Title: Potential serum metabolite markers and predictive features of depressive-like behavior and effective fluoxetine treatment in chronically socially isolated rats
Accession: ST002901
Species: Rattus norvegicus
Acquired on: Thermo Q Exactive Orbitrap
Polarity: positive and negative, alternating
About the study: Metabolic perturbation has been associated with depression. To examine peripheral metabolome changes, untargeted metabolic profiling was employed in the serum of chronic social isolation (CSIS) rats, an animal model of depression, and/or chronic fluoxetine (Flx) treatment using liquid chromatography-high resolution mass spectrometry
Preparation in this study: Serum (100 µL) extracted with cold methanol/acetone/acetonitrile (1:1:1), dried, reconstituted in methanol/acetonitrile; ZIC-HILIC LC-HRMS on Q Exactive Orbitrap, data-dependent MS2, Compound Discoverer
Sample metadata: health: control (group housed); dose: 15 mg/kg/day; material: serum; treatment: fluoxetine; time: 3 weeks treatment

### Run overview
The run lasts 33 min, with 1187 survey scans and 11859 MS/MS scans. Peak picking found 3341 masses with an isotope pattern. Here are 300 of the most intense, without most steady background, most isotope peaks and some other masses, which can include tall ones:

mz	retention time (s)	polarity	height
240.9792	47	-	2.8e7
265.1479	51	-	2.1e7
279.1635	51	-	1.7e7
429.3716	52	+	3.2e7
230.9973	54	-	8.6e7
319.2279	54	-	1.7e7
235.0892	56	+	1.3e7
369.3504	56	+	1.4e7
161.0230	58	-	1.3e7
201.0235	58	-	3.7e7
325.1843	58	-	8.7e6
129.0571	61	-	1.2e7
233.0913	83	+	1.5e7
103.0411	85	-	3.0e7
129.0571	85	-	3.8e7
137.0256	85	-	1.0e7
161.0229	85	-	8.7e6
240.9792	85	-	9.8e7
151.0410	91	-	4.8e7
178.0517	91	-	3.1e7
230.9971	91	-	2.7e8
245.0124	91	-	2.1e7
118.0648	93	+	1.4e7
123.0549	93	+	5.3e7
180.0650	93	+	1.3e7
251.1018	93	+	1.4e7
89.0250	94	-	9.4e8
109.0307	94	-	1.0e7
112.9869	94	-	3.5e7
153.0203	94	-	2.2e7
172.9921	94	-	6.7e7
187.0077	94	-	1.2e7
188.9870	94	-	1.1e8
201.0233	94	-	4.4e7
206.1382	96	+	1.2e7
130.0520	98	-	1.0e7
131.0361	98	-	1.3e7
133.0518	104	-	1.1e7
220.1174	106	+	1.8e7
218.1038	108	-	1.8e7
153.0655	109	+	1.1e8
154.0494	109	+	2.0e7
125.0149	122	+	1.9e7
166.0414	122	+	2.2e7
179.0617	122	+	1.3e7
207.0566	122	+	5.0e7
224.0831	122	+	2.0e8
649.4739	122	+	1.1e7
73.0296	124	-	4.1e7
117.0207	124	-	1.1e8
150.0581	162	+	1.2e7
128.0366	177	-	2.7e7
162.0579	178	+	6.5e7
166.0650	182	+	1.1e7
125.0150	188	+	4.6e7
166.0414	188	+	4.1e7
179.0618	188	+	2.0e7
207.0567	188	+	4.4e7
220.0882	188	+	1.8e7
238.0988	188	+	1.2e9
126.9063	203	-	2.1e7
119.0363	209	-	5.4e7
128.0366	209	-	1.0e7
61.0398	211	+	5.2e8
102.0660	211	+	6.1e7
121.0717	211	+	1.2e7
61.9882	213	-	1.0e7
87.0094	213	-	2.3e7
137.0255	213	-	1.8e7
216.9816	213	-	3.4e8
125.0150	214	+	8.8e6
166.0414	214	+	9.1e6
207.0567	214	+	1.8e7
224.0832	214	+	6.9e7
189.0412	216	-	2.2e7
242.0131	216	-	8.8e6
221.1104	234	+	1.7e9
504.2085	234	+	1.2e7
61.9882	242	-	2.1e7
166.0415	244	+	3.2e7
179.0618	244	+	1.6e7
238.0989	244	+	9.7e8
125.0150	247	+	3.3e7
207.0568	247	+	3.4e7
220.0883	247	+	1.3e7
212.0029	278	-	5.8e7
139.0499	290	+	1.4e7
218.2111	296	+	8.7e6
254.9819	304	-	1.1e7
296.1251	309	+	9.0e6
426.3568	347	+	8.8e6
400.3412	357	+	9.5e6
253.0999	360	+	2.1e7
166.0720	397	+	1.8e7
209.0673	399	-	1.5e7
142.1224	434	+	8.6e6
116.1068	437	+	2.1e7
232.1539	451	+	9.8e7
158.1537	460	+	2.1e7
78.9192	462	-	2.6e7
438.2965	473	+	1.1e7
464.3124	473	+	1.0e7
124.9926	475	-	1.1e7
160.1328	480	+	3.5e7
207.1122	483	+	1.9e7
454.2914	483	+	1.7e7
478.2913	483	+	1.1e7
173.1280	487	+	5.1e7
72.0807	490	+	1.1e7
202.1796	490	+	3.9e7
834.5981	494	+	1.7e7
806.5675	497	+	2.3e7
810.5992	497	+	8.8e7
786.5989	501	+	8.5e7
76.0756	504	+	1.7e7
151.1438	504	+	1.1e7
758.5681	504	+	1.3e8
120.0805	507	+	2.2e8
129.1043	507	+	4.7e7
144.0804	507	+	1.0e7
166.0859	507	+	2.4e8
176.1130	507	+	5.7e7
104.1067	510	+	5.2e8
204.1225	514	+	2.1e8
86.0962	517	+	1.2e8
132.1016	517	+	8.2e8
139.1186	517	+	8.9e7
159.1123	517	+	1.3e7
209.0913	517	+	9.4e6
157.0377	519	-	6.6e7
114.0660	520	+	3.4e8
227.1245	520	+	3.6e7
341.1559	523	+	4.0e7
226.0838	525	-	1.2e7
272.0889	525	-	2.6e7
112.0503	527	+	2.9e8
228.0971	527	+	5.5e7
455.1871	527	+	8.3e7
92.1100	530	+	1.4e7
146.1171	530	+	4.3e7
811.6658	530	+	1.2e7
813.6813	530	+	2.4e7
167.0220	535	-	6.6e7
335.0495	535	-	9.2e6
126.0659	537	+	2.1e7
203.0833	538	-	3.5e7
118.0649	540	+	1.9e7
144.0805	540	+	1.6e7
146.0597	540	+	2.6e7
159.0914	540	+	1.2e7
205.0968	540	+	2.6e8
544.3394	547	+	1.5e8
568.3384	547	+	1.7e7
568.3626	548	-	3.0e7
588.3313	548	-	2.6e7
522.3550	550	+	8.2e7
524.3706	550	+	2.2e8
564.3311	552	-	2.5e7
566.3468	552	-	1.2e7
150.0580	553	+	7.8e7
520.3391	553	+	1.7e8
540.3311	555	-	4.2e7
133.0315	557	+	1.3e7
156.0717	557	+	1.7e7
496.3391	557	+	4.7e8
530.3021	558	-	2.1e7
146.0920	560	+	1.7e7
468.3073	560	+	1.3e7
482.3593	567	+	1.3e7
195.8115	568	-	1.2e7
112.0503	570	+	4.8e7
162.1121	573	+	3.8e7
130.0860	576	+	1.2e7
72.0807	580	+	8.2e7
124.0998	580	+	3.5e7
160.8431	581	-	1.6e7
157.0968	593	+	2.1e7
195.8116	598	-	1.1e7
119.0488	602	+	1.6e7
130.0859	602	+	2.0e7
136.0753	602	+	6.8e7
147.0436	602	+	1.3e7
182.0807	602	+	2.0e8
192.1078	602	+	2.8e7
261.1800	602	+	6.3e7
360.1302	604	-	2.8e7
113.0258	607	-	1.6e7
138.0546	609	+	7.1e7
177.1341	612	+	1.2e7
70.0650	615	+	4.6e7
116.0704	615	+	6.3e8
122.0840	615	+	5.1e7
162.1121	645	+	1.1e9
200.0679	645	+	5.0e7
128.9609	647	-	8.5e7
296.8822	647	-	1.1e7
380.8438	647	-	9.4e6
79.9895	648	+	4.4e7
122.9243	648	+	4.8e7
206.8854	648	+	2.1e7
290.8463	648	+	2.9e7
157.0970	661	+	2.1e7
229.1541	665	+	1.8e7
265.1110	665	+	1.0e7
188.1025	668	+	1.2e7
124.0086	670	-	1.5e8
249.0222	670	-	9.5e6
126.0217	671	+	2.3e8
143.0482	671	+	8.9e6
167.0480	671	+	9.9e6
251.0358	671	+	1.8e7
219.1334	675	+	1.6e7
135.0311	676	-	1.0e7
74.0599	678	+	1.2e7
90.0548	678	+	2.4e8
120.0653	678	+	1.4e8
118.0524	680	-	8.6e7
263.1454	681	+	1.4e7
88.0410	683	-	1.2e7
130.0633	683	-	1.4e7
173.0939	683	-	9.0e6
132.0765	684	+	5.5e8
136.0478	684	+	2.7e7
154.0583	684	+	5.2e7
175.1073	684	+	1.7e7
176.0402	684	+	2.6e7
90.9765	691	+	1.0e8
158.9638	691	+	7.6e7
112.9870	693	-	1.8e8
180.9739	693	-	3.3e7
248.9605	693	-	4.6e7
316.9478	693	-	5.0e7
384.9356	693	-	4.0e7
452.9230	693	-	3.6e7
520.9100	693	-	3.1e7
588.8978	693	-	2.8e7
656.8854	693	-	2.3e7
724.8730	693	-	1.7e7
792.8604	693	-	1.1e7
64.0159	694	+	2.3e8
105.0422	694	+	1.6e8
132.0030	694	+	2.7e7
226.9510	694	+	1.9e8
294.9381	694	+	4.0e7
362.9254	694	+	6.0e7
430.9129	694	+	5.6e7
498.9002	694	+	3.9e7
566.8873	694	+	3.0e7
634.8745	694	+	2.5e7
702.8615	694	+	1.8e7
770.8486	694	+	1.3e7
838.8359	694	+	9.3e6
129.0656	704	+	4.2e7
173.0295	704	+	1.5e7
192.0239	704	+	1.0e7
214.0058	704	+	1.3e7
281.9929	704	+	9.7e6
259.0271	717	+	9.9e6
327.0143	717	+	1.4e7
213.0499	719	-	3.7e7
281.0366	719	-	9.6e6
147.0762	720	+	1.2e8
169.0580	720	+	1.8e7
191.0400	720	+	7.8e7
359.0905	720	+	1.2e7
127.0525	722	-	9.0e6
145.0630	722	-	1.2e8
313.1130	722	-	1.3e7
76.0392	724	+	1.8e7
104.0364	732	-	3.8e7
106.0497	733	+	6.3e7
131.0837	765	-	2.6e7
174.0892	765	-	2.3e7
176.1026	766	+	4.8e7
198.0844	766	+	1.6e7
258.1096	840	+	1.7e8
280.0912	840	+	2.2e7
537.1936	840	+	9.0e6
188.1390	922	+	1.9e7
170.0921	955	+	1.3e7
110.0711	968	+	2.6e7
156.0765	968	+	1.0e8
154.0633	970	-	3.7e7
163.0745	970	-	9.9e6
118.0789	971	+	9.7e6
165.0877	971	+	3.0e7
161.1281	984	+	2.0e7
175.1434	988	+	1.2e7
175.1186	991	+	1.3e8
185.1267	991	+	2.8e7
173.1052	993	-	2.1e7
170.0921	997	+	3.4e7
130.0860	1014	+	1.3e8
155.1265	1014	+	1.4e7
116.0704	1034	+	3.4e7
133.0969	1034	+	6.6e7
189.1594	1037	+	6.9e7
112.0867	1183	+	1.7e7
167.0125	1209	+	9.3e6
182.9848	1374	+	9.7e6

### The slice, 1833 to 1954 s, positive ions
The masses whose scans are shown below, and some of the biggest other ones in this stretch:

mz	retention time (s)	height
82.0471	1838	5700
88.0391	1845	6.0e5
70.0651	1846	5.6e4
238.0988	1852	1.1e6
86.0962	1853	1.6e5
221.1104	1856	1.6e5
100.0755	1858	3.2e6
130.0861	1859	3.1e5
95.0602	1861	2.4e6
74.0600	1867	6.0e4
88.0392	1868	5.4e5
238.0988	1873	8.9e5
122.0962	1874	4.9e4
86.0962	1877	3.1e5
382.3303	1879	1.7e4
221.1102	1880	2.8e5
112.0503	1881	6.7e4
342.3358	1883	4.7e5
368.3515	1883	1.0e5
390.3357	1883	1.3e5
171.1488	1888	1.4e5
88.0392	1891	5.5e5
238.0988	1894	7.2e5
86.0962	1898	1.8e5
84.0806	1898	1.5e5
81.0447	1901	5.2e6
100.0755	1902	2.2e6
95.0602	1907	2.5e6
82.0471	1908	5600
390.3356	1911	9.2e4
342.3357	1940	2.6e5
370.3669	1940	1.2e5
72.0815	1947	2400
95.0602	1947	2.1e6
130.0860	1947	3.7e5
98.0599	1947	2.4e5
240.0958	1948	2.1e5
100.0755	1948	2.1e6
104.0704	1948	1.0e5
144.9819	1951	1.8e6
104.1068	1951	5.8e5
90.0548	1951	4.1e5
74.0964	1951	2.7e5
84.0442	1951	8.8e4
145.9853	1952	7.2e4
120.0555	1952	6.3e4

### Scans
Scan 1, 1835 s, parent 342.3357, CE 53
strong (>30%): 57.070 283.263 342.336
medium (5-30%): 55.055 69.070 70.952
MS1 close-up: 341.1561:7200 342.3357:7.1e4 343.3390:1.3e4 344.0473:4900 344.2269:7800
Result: Ion formula C21H44NO2+; adduct and structure open. Estimated probability 0.98.
Possible structures (probability): 24% hexadecanoylcholine, CCCCCCCCCCCCCCCC(=O)OCC[N+](C)(C)C as [M]+; 4% [(Z)-octadec-9-enyl] propanoate, CCCCCCCCC=CCCCCCCCCOC(=O)CC as [M+NH4]+; 72% not listed
Fragment ions: m/z 342.336 C21H44NO2+ (precursor); m/z 283.263 C18H35O2+ (loss of C3H9N); m/z 69.070 C5H9+; m/z 57.070 C4H9+; m/z 55.055 C4H7+

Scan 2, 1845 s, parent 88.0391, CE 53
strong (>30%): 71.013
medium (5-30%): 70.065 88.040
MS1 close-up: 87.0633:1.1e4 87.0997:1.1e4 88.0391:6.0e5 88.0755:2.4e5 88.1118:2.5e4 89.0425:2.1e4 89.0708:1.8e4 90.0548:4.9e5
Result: Ion formula C3H6NO2+; adduct and structure open. Estimated probability 1.00.
Fragment ions: m/z 88.040 C3H6NO2+ (precursor); m/z 71.013 C3H3O2+ (loss of NH3)

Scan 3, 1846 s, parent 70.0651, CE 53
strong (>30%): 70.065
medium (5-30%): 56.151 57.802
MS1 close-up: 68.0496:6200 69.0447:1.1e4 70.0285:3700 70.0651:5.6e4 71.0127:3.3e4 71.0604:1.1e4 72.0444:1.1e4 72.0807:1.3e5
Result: Best ion formula, uncertain: C4H8N+. Possibly formed in the source.

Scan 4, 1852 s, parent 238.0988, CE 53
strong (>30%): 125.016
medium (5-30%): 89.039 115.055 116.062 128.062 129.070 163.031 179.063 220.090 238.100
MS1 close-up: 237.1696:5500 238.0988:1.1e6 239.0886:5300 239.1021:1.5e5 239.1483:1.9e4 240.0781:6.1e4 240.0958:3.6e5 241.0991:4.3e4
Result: [M+H]+, C13H16ClNO, CNC1(c2ccccc2Cl)CCCCC1=O, Ketamine [level 2] Isomers are not excluded.
Fragment ions: m/z 238.100 C13H17ClNO+ (precursor); m/z 163.031 C10H8Cl+ (loss of C3H9NO); m/z 129.070 C10H9+ (loss of C3H8ClNO); m/z 125.016 C7H6Cl+ chlorobenzyl; m/z 115.055 C9H7+ (loss of C4H10ClNO); m/z 89.039 C7H5+ (loss of C6H12ClNO)

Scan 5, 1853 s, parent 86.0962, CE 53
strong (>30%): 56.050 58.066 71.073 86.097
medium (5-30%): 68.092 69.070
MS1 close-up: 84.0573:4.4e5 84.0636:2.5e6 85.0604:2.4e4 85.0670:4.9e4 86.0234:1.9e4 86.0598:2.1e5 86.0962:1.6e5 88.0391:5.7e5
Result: Ion formula C5H12N+; adduct and structure open. Estimated probability 1.00. Class: Organonitrogen compounds.
Fragment ions: m/z 86.097 C5H12N+ (precursor); m/z 69.070 C5H9+ (loss of NH3); m/z 58.066 C3H8N+ (loss of C2H4); m/z 56.050 C3H6N+ (loss of C2H6)

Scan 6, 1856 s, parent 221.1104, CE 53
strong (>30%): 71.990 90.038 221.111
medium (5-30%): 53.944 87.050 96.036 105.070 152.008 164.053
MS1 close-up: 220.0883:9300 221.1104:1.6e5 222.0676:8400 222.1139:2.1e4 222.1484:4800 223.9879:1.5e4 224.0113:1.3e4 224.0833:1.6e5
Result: [M+H]+ of C12H16N2S: Xylazine, Cc1cccc(C)c1NC1=NCCCS1, or an isomer much like it. Estimated probability 0.90. Class: Benzene and substituted derivatives.
Possible structures for C12H16N2S [M+H]+ (probability): 44% Xylazine, Cc1cccc(C)c1NC1=NCCCS1; 56% not listed
Fragment ions: m/z 221.111 C12H17N2S+ (precursor); m/z 164.053 C9H10NS+ (loss of C3H7N); m/z 105.070 C8H9+ (loss of C4H8N2S); m/z 90.038 C3H8NS+ (loss of C9H9N); m/z 71.990 C2H2NS+ (loss of C10H15N)

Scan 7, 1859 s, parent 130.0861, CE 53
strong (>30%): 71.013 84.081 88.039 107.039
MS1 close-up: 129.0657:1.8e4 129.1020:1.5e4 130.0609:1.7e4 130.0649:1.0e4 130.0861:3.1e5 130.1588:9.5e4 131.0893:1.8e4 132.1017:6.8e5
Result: Ion formula C6H12NO2+; adduct and structure open. Estimated probability 0.99. Class: Carboxylic acids and derivatives.
Fragment ions: m/z 88.039 C3H6NO2+ (loss of C3H6); m/z 84.081 C5H10N+ (loss of CH2O2); m/z 71.013 C3H3O2+ (loss of C3H9N)

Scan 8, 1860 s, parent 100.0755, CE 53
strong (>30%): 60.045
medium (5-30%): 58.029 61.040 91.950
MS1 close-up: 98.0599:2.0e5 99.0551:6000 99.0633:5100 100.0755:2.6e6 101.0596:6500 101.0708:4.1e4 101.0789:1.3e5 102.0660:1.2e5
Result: Ion formula C5H10NO+; adduct and structure open. Estimated probability 1.00.
Fragment ions: m/z 60.045 C2H6NO+ (loss of C3H4); m/z 58.029 C2H4NO+ (loss of C3H6)

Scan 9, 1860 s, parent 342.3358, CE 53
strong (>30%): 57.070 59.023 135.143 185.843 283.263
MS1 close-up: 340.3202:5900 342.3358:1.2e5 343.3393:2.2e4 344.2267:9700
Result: Ion formula C21H44NO2+; adduct and structure open. Estimated probability 0.97.
Possible structures for C21H44NO2 [M]+ (probability): 20% hexadecanoylcholine, CCCCCCCCCCCCCCCC(=O)OCC[N+](C)(C)C; 80% not listed
Fragment ions: m/z 283.263 C18H35O2+ (loss of C3H9N); m/z 57.070 C4H9+

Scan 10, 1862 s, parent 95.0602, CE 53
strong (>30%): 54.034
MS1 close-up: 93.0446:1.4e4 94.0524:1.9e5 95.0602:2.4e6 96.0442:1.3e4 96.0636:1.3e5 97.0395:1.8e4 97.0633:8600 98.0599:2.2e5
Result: Ion formula C5H7N2+; adduct and structure open. Estimated probability 1.00.
Fragment ions: m/z 54.034 C3H4N+ (loss of C2H3N)

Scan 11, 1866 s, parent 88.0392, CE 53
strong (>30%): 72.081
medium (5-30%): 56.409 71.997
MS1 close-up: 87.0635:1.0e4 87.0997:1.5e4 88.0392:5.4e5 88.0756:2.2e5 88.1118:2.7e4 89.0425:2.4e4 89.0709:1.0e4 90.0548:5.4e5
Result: Best ion formula, uncertain: C3H6NO2+. A better scan would help confirm this. Some main peaks are unassigned, so the spectrum may be mixed.

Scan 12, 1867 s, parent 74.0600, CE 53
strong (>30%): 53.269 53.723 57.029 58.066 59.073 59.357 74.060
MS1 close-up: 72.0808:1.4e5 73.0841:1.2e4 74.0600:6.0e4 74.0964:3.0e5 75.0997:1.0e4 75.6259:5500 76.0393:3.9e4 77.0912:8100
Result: Ion formula C3H8NO+; adduct and structure open. The spectrum may be mixed.

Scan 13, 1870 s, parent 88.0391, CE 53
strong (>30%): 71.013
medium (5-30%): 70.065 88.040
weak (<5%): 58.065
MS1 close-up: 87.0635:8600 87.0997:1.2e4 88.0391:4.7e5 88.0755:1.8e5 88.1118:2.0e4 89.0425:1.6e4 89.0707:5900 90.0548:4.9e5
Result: Ion formula C3H6NO2+; adduct and structure open. Estimated probability 1.00.
Fragment ions: m/z 88.040 C3H6NO2+ (precursor); m/z 71.013 C3H3O2+ (loss of NH3)

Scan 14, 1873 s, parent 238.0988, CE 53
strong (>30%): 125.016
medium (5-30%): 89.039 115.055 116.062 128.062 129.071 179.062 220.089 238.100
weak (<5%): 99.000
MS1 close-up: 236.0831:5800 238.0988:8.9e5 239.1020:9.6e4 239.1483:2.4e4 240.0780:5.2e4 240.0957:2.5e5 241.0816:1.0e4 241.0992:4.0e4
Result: Ion formula C13H17ClNO+; adduct and structure open. Estimated probability 1.00. Class: Benzene and substituted derivatives.
Fragment ions: m/z 238.100 C13H17ClNO+ (precursor); m/z 220.089 C13H15ClN+ (loss of H2O); m/z 179.062 C11H12Cl+ (loss of C2H5NO); m/z 129.071 C10H9+ (loss of C3H8ClNO); m/z 128.062 C10H8+•; m/z 125.016 C7H6Cl+ (loss of C6H11NO); m/z 115.055 C9H7+ (loss of C4H10ClNO); m/z 99.000 C5H4Cl+ (loss of C8H13NO); m/z 89.039 C7H5+ (loss of C6H12ClNO)

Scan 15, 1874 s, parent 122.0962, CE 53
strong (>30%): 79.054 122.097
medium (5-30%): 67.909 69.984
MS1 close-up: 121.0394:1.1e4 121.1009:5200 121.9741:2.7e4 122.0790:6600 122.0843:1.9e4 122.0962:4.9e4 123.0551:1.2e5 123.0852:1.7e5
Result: Ion formula C8H12N+; adduct and structure open. The spectrum may be mixed.

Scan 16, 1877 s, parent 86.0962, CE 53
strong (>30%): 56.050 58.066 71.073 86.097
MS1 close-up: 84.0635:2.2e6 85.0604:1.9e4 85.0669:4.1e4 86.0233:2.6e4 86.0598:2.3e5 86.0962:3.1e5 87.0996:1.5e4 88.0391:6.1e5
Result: Ion formula C5H12N+; adduct and structure open. Estimated probability 1.00.
Fragment ions: m/z 86.097 C5H12N+ (precursor); m/z 58.066 C3H8N+ (loss of C2H4); m/z 56.050 C3H6N+ (loss of C2H6)

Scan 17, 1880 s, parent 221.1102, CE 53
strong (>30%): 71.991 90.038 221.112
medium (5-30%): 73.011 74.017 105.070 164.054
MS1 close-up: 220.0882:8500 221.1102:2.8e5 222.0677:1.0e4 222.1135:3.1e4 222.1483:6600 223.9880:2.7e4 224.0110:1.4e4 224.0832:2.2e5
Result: [M+H]+ of C12H16N2S: Xylazine, Cc1cccc(C)c1NC1=NCCCS1, or an isomer much like it. Estimated probability 0.93.
Possible structures for C12H16N2S [M+H]+ (probability): 46% Xylazine, Cc1cccc(C)c1NC1=NCCCS1; 54% not listed
Fragment ions: m/z 221.112 C12H17N2S+ (precursor); m/z 164.054 C9H10NS+ (loss of C3H7N); m/z 105.070 C8H9+ (loss of C4H8N2S); m/z 90.038 C3H8NS+ (loss of C9H9N); m/z 73.011 C3H5S+ (loss of C9H12N2); m/z 71.991 C2H2NS+ (loss of C10H15N)

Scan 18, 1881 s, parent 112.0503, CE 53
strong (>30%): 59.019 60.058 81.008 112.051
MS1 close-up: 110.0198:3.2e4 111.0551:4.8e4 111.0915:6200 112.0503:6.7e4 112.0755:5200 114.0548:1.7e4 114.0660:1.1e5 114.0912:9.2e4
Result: C4H6N3O+; most likely C4H5N3O as [M+H]+. No structure assigned.

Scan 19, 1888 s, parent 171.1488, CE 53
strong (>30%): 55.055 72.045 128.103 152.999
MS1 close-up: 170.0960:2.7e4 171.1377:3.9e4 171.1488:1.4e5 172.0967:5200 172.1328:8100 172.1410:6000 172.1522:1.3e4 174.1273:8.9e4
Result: Ion formula C9H19N2O+; adduct and structure open. Estimated probability 0.97.
Possible structures for C9H18N2O [M+H]+ (probability): 12% 3-Cyclohexyl-1,1-dimethylurea, CN(C)C(=O)NC1CCCCC1; 88% not listed
Fragment ions: m/z 72.045 C3H6NO+ (loss of C6H13N); m/z 55.055 C4H7+ (loss of C5H12N2O)

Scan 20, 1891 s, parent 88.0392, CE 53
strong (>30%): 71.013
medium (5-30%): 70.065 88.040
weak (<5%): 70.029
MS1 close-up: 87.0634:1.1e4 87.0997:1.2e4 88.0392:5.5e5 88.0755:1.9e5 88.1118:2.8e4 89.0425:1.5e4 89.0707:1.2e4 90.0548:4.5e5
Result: Ion formula C3H6NO2+; adduct and structure open. Estimated probability 1.00.
Fragment ions: m/z 88.040 C3H6NO2+ (precursor); m/z 71.013 C3H3O2+ (loss of NH3)

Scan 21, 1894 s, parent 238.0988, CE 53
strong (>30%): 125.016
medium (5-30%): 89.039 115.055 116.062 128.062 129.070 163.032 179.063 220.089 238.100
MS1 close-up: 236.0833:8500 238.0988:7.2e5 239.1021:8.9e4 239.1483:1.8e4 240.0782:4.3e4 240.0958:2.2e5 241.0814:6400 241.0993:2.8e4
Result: [M+H]+ of C13H16ClNO. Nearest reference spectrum Ketamine, CNC1(c2ccccc2Cl)CCCCC1=O; the fit is partial, so an isomer is as likely. (Benzenoids > Benzene and substituted derivatives).
Fragment ions: m/z 238.100 C13H17ClNO+ (precursor); m/z 163.032 C10H8Cl+ (loss of C3H9NO); m/z 129.070 C10H9+ (loss of C3H8ClNO); m/z 125.016 C7H6Cl+ (loss of C6H11NO); m/z 115.055 C9H7+ (loss of C4H10ClNO); m/z 89.039 C7H5+ (loss of C6H12ClNO)

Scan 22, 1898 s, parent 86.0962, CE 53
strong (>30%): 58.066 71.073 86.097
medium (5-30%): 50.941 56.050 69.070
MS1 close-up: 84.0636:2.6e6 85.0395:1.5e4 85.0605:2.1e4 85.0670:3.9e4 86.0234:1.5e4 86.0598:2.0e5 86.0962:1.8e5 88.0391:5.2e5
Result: Ion formula C5H12N+; adduct and structure open. Estimated probability 1.00.
Fragment ions: m/z 86.097 C5H12N+ (precursor); m/z 69.070 C5H9+ (loss of NH3); m/z 58.066 C3H8N+ (loss of C2H4); m/z 56.050 C3H6N+ (loss of C2H6)

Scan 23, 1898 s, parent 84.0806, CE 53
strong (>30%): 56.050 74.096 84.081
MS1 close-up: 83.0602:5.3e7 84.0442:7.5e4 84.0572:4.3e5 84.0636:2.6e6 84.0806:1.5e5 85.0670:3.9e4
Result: Ion formula C5H10N+; adduct and structure open. Estimated probability 1.00.
Possible structures for C5H11NO [M+H-H2O]+ (probability): 17% N-Butylformamide, CCCCNC=O; 3% Diethylformamide, CCN(C=O)CC; 80% not listed
Fragment ions: m/z 84.081 C5H10N+ (precursor); m/z 56.050 C3H6N+ (loss of C2H4)

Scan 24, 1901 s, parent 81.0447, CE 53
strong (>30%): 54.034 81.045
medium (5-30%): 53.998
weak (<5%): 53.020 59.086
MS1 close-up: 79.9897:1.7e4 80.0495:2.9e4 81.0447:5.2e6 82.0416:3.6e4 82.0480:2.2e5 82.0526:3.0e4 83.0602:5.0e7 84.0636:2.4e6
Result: Ion formula C4H5N2+; adduct and structure open. Estimated probability 0.99.
Possible structures for C4H4N2 [M+H]+ (probability): 14% Pyrimidine, c1cncnc1; 9% Pyrazine, c1cnccn1; 3% Pyridazine, c1ccnnc1; 74% not listed
Fragment ions: m/z 81.045 C4H5N2+ (precursor); m/z 54.034 C3H4N+ (loss of HCN)

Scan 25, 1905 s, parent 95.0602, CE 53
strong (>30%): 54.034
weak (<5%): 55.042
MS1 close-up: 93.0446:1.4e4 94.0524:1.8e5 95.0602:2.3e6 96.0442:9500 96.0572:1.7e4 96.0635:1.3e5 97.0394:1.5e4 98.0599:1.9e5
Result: Ion formula C5H7N2+; adduct and structure open. Estimated probability 0.98.
Fragment ions: m/z 54.034 C3H4N+ (loss of C2H3N)

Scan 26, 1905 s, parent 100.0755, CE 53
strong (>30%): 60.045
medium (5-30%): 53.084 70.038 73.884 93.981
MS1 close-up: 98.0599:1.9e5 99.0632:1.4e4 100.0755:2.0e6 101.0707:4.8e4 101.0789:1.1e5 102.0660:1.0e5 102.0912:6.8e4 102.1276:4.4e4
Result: Ion formula C5H10NO+; adduct and structure open. Estimated probability 0.98.
Possible structures for C5H9NO [M+H]+ (probability): 12% 3-propan-2-ylaziridin-2-one, CC(C)C1NC1=O; 6% alpha-Valerolactam, CCCC1NC1=O; 82% not listed
Fragment ions: m/z 60.045 C2H6NO+ (loss of C3H4)

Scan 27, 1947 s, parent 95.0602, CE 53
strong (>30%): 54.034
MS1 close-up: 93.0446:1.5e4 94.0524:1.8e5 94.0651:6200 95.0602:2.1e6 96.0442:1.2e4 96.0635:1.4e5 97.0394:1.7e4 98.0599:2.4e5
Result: Ion formula C5H7N2+; adduct and structure open. A better scan would help confirm this. Estimated probability 0.98.
Fragment ions: m/z 54.034 C3H4N+ (loss of C2H3N)

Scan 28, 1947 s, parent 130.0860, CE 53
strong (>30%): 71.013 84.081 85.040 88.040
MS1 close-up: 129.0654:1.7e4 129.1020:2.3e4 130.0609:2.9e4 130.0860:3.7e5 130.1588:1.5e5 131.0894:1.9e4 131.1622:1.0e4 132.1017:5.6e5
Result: C6H12NO2+; most likely C6H11NO2 as [M+H]+. No structure assigned. Estimated probability 0.80.
Fragment ions: m/z 88.040 C3H6NO2+ (loss of C3H6); m/z 84.081 C5H10N+ (loss of CH2O2); m/z 71.013 C3H3O2+ (loss of C3H9N)

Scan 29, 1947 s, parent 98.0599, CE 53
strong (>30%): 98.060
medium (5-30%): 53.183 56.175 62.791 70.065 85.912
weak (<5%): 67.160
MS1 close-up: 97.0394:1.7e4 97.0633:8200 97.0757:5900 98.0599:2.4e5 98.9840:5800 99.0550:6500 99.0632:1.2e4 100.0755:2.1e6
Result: Ion formula C5H8NO+; adduct and structure open. A better scan would help confirm this.

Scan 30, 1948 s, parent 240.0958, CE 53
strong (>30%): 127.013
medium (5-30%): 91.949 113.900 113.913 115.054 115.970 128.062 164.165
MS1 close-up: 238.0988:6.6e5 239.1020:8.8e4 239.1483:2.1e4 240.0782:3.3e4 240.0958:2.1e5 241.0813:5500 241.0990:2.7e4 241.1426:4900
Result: Ion formula C13H17ClNO+; adduct and structure open. What was isolated is the M+2 isotope of that ion.

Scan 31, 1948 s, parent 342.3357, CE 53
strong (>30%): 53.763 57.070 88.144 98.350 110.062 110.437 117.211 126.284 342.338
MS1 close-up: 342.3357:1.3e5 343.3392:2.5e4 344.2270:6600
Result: Ion formula C21H44NO2+; adduct and structure open. A better scan would help confirm this. Some main peaks are unassigned, so the spectrum may be mixed.

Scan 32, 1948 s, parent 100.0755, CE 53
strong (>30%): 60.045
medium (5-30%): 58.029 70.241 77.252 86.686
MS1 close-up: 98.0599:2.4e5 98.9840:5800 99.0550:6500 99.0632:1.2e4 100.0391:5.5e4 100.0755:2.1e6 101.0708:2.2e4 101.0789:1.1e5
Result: Ion formula C5H10NO+; adduct and structure open. Estimated probability 0.99.
Fragment ions: m/z 60.045 C2H6NO+ (loss of C3H4); m/z 58.029 C2H4NO+ (loss of C3H6)

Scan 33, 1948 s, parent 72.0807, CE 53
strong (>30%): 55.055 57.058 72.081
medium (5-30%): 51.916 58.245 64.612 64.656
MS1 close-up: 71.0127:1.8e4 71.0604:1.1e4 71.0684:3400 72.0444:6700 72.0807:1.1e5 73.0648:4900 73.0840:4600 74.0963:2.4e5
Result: C4H10N+; most likely C4H9N as [M+H]+. No structure assigned. Estimated probability 0.77.
Possible structures for C4H9N [M+H]+ (probability): 26% Pyrrolidine, C1CCNC1; 74% not listed
Fragment ions: m/z 72.081 C4H10N+ (precursor); m/z 55.055 C4H7+ (loss of NH3)

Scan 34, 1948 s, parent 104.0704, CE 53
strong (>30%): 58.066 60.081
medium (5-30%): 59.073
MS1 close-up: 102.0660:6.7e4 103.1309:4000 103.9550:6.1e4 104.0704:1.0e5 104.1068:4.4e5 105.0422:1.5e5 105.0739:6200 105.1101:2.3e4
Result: C4H10NO2+; most likely C4H9NO2 as [M+H]+. No structure assigned. Estimated probability 0.74. The spectrum may be mixed.
Fragment ions: m/z 60.081 C3H10N+ (loss of CO2); m/z 58.066 C3H8N+ (loss of CH2O2)

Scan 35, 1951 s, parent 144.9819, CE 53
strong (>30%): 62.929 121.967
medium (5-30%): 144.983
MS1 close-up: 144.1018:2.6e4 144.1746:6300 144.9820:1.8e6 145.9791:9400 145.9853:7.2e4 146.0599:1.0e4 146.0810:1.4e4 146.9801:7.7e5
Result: Likely inorganic or metal-containing ion. Estimated probability 0.80.

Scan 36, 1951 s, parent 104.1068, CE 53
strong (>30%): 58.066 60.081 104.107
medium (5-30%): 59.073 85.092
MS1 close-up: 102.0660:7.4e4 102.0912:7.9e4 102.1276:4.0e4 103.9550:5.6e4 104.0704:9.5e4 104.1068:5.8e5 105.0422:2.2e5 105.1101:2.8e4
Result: [M]+ of C5H14NO; best candidate, uncertain: Choline, C[N+](C)(C)CCO. Estimated probability 0.67. Class: Organonitrogen compounds.
Possible structures for C5H14NO [M]+ (probability): 67% Choline, C[N+](C)(C)CCO; 33% not listed
Fragment ions: m/z 104.107 C5H14NO+ (precursor); m/z 60.081 C3H10N+ (loss of C2H4O); m/z 58.066 C3H8N+ (loss of C2H6O)

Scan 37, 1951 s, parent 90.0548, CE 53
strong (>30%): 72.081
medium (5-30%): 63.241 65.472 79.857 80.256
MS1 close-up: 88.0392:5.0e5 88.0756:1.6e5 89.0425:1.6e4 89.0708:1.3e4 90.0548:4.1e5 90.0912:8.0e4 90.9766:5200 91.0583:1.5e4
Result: Ion formula C3H8NO2+; adduct and structure open. A better scan would help confirm this. Some main peaks are unassigned, so the spectrum may be mixed.

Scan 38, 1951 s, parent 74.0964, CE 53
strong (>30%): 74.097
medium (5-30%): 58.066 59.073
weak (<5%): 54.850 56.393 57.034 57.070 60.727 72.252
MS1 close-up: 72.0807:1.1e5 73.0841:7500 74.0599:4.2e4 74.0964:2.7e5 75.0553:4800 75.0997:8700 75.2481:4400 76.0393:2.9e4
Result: Ion formula C4H12N+; adduct and structure open. Estimated probability 1.00. Class: Organonitrogen compounds.
Fragment ions: m/z 74.097 C4H12N+ (precursor); m/z 58.066 C3H8N+ (loss of CH4); m/z 57.070 C4H9+ (loss of NH3)

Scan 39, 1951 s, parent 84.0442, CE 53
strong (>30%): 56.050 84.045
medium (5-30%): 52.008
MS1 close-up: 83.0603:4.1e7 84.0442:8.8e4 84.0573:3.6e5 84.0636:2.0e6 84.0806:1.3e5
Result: C4H6NO+; most likely C4H5NO as [M+H]+. No structure assigned. A better scan would help confirm this. Estimated probability 0.80. The spectrum may be mixed.
Fragment ions: m/z 84.045 C4H6NO+ (precursor); m/z 56.050 C3H6N+ (loss of CO)

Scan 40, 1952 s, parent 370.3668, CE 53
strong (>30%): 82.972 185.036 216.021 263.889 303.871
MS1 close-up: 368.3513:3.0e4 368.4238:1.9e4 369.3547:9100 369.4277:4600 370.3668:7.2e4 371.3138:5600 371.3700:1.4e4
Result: Best ion formula, uncertain: C23H48NO2+. A better scan would help confirm this. Some main peaks are unassigned, so the spectrum may be mixed.

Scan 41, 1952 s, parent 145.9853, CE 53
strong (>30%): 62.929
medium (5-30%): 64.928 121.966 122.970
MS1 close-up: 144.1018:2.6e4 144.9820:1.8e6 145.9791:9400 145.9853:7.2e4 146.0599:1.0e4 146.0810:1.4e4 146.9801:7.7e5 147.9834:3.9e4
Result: Likely inorganic or metal-containing ion. Estimated probability 0.80.

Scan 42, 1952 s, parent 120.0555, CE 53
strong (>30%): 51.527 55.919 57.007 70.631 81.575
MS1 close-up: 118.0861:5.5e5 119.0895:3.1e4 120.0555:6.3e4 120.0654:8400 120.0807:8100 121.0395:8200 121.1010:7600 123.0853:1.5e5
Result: Best ion formula, uncertain: C6H6N3+. A better scan would help confirm this. Some main peaks are unassigned, so the spectrum may be mixed.

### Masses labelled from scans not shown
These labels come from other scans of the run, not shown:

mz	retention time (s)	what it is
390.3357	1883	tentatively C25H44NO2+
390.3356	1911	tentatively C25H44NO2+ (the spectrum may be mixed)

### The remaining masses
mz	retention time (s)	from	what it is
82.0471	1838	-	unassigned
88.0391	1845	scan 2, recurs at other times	C3H6NO2+ (perhaps background, or a peak's tail)
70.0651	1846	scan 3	tentatively C4H8N+
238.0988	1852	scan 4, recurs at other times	putatively Ketamine, C13H16ClNO [M+H]+ (perhaps background, or a peak's tail)
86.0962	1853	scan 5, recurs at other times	C5H12N+ (perhaps background, or a peak's tail)
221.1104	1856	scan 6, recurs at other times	Xylazine or an isomer, C12H16N2S [M+H]+ (perhaps background, or a peak's tail)
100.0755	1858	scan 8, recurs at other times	C5H10NO+ (perhaps background, or a peak's tail)
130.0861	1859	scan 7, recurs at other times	C6H12NO2+ (perhaps background, or a peak's tail)
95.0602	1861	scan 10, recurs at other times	C5H7N2+ (perhaps background, or a peak's tail)
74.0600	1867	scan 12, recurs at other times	probably C3H8NO+ (the spectrum may be mixed) (perhaps background, or a peak's tail)
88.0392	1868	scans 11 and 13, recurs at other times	tentatively C3H6NO2+ (the spectrum may be mixed) (perhaps background, or a peak's tail)
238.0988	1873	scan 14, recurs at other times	C13H17ClNO+ (perhaps background, or a peak's tail)
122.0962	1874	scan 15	probably C8H12N+ (the spectrum may be mixed)
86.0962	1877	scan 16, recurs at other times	C5H12N+ (perhaps background, or a peak's tail)
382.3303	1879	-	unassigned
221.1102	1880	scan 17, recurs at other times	Xylazine or an isomer, C12H16N2S [M+H]+ (perhaps background, or a peak's tail)
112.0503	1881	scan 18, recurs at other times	probably C4H5N3O [M+H]+ (perhaps background, or a peak's tail)
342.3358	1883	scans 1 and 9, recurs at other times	C21H44NO2+ (perhaps background, or a peak's tail)
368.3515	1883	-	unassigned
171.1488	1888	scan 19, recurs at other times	C9H19N2O+ (perhaps background, or a peak's tail)
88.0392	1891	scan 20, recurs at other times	C3H6NO2+ (perhaps background, or a peak's tail)
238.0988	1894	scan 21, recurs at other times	tentatively Ketamine or an isomer, C13H16ClNO [M+H]+ (perhaps background, or a peak's tail)
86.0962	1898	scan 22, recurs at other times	C5H12N+ (perhaps background, or a peak's tail)
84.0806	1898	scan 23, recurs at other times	C5H10N+ (perhaps background, or a peak's tail)
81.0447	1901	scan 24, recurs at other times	C4H5N2+ (perhaps background, or a peak's tail)
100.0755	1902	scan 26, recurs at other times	C5H10NO+ (perhaps background, or a peak's tail)
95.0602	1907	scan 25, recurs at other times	C5H7N2+ (perhaps background, or a peak's tail)
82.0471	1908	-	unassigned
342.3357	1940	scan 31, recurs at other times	probably C21H44NO2+ (the spectrum may be mixed) (perhaps background, or a peak's tail)
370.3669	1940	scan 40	tentatively C23H48NO2+ (the spectrum may be mixed)
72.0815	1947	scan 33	probably C4H9N [M+H]+
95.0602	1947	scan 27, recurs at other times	probably C5H7N2+ (perhaps background, or a peak's tail)
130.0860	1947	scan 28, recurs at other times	probably C6H11NO2 [M+H]+ (perhaps background, or a peak's tail)
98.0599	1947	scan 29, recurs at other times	probably C5H8NO+ (perhaps background, or a peak's tail)
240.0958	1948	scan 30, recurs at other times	perhaps an isotope peak of C13H17ClNO+ (perhaps background, or a peak's tail)
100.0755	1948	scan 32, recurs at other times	C5H10NO+ (perhaps background, or a peak's tail)
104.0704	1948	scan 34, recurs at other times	probably C4H9NO2 [M+H]+ (the spectrum may be mixed) (perhaps background, or a peak's tail)
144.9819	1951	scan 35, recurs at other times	probably an inorganic or metal-containing ion (perhaps background, or a peak's tail)
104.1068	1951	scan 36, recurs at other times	tentatively Choline, C5H14NO [M]+ (perhaps background, or a peak's tail)
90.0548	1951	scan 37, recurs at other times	probably C3H8NO2+ (the spectrum may be mixed) (perhaps background, or a peak's tail)
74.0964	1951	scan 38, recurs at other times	C4H12N+ (perhaps background, or a peak's tail)
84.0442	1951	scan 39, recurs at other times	probably C4H5NO [M+H]+ (the spectrum may be mixed) (perhaps background, or a peak's tail)
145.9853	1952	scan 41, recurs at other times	probably an inorganic or metal-containing ion (perhaps background, or a peak's tail)
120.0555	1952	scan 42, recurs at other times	tentatively C6H6N3+ (the spectrum may be mixed) (perhaps background, or a peak's tail)